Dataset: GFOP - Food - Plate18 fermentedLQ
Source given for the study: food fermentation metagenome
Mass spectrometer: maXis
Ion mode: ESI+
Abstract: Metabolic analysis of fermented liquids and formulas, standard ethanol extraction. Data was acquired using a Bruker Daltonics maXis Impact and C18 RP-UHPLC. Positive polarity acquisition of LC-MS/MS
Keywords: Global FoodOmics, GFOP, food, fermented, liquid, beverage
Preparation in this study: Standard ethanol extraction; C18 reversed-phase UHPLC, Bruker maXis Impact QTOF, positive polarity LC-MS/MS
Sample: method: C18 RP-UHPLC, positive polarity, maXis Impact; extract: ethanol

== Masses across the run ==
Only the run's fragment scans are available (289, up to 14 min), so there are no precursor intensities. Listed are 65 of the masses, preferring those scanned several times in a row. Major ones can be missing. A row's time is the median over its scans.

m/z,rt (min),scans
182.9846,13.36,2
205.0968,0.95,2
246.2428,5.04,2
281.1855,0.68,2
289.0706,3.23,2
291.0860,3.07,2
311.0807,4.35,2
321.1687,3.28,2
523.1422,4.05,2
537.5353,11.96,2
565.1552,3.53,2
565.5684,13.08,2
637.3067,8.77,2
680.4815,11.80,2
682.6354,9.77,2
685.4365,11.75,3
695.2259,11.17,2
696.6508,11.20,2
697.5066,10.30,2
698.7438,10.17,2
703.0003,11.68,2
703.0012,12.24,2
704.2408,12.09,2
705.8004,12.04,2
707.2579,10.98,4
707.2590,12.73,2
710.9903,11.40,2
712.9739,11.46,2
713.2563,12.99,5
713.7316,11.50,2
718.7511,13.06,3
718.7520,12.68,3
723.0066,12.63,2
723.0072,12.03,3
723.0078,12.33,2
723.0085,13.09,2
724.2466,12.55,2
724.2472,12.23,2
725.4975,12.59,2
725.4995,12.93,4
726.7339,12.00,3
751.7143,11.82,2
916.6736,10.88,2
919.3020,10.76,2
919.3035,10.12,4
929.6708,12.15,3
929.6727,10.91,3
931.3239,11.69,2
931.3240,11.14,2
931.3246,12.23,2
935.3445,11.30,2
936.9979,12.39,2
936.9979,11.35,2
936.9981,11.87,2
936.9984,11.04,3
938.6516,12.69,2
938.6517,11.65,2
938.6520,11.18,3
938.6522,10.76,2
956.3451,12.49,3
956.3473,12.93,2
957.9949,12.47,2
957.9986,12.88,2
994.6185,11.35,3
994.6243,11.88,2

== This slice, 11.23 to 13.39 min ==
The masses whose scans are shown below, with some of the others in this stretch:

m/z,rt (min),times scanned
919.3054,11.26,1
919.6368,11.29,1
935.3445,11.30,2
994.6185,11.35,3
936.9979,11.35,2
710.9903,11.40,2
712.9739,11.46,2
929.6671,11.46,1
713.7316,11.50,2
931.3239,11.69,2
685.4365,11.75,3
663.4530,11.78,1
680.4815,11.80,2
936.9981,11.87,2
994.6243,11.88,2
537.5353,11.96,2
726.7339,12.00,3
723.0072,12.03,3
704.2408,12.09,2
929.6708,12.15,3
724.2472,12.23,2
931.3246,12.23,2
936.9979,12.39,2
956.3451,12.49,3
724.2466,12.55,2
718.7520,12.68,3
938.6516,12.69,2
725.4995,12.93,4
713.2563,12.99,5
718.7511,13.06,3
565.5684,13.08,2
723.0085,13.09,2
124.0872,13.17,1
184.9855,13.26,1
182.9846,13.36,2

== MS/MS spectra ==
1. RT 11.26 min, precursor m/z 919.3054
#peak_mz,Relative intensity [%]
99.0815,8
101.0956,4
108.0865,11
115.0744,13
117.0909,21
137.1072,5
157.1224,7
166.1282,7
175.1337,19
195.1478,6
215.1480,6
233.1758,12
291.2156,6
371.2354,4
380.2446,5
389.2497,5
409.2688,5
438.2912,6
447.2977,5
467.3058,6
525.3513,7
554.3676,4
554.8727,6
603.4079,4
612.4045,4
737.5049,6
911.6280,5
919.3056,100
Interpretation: Small ions: 157.1224 C9H17O2+, 137.1072 C8H13N2+. Formula: undetermined. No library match.

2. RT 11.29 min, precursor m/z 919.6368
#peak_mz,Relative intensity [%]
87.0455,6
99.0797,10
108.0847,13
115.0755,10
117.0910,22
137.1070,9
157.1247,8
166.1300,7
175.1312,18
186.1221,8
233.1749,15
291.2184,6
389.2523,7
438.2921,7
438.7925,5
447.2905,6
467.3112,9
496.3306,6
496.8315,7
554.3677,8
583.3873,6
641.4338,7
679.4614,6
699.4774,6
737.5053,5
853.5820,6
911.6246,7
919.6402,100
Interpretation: Small ions: 137.1070 C8H13N2+, 115.0755 C6H11O2+. Formula: undetermined. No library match.

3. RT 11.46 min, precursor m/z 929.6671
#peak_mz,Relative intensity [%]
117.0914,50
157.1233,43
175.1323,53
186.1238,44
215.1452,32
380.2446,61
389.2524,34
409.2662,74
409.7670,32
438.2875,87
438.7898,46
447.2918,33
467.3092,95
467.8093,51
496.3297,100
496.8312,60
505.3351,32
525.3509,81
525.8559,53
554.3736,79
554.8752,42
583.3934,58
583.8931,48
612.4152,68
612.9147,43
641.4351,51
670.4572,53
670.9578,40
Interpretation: Small ions: 117.0914 C6H13O2+. Formula: undetermined. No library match.

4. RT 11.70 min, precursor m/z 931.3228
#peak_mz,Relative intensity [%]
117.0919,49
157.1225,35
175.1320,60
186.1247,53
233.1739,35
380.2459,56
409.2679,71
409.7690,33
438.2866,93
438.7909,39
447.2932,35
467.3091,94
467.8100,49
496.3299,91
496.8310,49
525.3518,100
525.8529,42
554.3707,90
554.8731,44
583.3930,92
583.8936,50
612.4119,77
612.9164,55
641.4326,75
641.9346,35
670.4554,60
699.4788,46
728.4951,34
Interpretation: Small ions: 157.1225 C9H17O2+, 117.0919 C6H13O2+. Formula: undetermined. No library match.

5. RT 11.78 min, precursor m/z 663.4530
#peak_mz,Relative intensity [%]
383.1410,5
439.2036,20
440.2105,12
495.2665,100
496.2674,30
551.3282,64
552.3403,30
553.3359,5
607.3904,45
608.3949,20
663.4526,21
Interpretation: Tris(2,4-di-tert-butylphenyl)phosphate, C42H63O4P, [M+H]+, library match (level 2). SMILES CC(C)(C)c1ccc(OP(=O)(Oc2ccc(C(C)(C)C)cc2C(C)(C)C)Oc2ccc(C(C)(C)C)cc2C(C)(C)C)c(C(C)(C)C)c1.
Assigned peaks:
  383.1410 = C22H24O4P+
  439.2036 = C26H32O4P+
  440.2105 = C26H33O4P+•
  495.2665 = C30H40O4P+
  551.3282 = C34H48O4P+
  607.3904 = C38H56O4P+ (C4H8 lost)
  663.4526 = C42H64O4P+ (precursor)

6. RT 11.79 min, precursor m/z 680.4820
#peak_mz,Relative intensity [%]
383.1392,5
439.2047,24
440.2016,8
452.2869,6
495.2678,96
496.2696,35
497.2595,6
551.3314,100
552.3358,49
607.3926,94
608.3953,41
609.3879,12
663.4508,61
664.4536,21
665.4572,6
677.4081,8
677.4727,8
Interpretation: Comes out with scan 5, and the two masses fit one molecule, C42H63O4P, as [M+H]+ there and [M+NH4]+ here. [M+NH4]+ of C42H63O4P, probably Tris(2,4-di-tert-butylphenyl)phosphate, CC(C)(C)c1ccc(OP(=O)(Oc2ccc(C(C)(C)C)cc2C(C)(C)C)Oc2ccc(C(C)(C)C)cc2C(C)(C)C)c(C(C)(C)C)c1. (p = 0.80). Likely class: Organic phosphoric acids and derivatives.
Chance of each structure for C42H63O4P [M+NH4]+:
  Tris(2,4-di-tert-butylphenyl)phosphate, CC(C)(C)c1ccc(OP(=O)(Oc2ccc(C(C)(C)C)cc2C(C)(C)C)Oc2ccc(C(C)(C)C)cc2C(C)(C)C)c(C(C)(C)C)c1 (80%)
  not listed (20%)
Assigned peaks:
  383.1392 = C22H24O4P+
  439.2047 = C26H32O4P+
  495.2678 = C30H40O4P+
  551.3314 = C34H48O4P+
  607.3926 = C38H56O4P+ (C4H11N lost)
  663.4508 = C42H64O4P+ (NH3 lost)

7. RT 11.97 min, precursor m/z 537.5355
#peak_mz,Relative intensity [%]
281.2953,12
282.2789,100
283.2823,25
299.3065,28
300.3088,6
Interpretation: [M+H]+ of C34H68N2O2; a weak lead is N-[2-(hexadecanoylamino)ethyl]hexadecanamide, CCCCCCCCCCCCCCCC(=O)NCCNC(=O)CCCCCCCCCCCCCCC or something close to it. (p = 0.68). Likely class: Fatty Acyls.
Assigned peaks:
  281.2953 = C18H37N2+
  282.2789 = C18H36NO+
  299.3065 = C18H39N2O+

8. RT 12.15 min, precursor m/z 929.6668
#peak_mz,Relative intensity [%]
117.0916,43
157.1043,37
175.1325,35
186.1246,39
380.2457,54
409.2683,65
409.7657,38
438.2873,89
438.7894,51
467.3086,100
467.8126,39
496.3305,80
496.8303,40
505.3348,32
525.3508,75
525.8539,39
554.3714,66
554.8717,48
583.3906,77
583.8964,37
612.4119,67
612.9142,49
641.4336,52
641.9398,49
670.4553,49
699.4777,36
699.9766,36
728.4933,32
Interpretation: Small ions: 117.0916 C6H13O2+. Formula: undetermined. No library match.

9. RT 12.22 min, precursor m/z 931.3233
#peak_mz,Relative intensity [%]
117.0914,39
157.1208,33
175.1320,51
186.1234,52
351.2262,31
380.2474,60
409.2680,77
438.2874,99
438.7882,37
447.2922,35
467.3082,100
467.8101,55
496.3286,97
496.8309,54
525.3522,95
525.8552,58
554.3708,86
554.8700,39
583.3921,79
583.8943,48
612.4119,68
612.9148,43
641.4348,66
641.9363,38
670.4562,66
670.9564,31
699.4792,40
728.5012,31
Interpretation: Small ions: 117.0914 C6H13O2+. Formula: undetermined. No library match.

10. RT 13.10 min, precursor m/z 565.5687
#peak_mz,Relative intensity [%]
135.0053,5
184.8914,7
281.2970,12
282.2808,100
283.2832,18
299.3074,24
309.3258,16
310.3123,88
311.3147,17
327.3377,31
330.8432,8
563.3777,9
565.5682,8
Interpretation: [M+H]+ of C36H72N2O2; probably N-[2-(hexadecanoylamino)ethyl]octadecanamide, CCCCCCCCCCCCCCCCCC(=O)NCCNC(=O)CCCCCCCCCCCCCCC or a near isomer. (p = 0.73). Likely class: Fatty Acyls.
Assigned peaks:
  282.2808 = C18H36NO+
  299.3074 = C18H39N2O+
  309.3258 = C20H41N2+
  327.3377 = C20H43N2O+
  565.5682 = C36H73N2O2+ (precursor)

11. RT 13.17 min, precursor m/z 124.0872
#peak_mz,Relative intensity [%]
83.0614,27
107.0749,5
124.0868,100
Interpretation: Ion formula C6H10N3+; adduct and structure open. A better scan would help confirm this. (p = 0.98).
Assigned peaks:
  83.0614 = C4H7N2+ (C2H3N lost)
  124.0868 = C6H10N3+ (precursor)

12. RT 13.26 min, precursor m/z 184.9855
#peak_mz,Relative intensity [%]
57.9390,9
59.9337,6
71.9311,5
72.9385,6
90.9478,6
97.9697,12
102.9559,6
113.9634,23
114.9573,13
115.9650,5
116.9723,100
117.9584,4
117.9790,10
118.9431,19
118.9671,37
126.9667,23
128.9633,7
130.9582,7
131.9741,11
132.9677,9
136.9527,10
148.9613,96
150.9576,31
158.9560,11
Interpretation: Likely inorganic or metal-containing ion. (p = 0.80)

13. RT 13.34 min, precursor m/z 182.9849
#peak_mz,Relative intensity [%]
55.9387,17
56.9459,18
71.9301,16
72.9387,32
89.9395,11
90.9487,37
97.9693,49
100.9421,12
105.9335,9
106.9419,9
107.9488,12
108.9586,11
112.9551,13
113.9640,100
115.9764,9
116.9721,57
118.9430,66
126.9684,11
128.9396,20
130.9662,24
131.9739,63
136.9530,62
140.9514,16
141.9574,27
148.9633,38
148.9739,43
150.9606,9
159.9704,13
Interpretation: Likely inorganic or metal-containing ion. (p = 0.80)

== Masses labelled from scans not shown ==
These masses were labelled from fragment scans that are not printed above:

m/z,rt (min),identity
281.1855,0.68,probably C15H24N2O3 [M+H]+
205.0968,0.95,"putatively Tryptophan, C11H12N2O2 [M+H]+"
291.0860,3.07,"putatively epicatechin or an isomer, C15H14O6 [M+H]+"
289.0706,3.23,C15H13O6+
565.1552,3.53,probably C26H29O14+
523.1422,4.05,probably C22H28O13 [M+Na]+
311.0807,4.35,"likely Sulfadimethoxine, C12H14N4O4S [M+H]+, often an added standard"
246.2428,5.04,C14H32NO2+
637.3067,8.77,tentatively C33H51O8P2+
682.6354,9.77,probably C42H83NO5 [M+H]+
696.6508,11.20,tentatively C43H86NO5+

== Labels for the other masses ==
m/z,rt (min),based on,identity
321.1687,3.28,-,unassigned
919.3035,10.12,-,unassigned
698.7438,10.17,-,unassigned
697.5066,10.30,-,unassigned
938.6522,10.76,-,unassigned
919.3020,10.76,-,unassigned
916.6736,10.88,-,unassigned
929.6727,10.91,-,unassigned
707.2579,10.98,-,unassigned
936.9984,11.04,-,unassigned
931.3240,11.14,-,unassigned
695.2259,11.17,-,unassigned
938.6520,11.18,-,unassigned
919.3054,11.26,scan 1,unassigned
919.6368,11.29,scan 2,unassigned
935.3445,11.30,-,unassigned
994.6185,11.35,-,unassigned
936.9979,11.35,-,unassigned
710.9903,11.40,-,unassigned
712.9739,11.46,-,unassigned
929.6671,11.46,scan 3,unassigned
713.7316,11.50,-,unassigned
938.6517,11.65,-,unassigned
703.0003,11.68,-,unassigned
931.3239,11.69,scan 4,unassigned
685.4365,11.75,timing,"probably [M+Na]+ of the molecule that gives 663.4530 (putatively Tris(2,4-di-tert-butylphenyl)phosphate), usually a lab contaminant"
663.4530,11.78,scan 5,"putatively Tris(2,4-di-tert-butylphenyl)phosphate, C42H63O4P [M+H]+, usually a lab contaminant"
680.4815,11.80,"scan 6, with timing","probably [M+NH4]+ of the molecule that gives 663.4530 (putatively Tris(2,4-di-tert-butylphenyl)phosphate), usually a lab contaminant"
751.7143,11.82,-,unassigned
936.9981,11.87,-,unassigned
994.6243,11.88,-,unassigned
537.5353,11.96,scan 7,"tentatively N-[2-(hexadecanoylamino)ethyl]hexadecanamide or an isomer, C34H68N2O2 [M+H]+, usually a lab contaminant"
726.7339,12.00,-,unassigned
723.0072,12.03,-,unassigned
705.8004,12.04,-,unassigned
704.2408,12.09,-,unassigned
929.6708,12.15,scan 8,unassigned
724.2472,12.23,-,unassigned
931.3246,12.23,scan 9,unassigned
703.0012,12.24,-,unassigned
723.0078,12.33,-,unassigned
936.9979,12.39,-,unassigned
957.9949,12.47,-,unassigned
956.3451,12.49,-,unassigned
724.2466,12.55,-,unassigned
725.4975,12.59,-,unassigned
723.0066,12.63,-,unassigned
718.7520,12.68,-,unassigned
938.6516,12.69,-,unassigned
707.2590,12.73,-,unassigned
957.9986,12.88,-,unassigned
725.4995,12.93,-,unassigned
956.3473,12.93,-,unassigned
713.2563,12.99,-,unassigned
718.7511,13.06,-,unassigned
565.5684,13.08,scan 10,"likely N-[2-(hexadecanoylamino)ethyl]octadecanamide or an isomer, C36H72N2O2 [M+H]+, usually a lab contaminant"
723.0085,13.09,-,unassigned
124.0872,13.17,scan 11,probably C6H10N3+
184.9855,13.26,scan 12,probably an inorganic or metal-containing ion
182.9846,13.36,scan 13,probably an inorganic or metal-containing ion

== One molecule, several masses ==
- At 11.78 min, 3 masses probably come from one molecule, putatively Tris(2,4-di-tert-butylphenyl)phosphate (C42H63O4P), usually a lab contaminant: 663.4530 [M+H]+, 685.4365 [M+Na]+ and 680.4815 [M+NH4]+.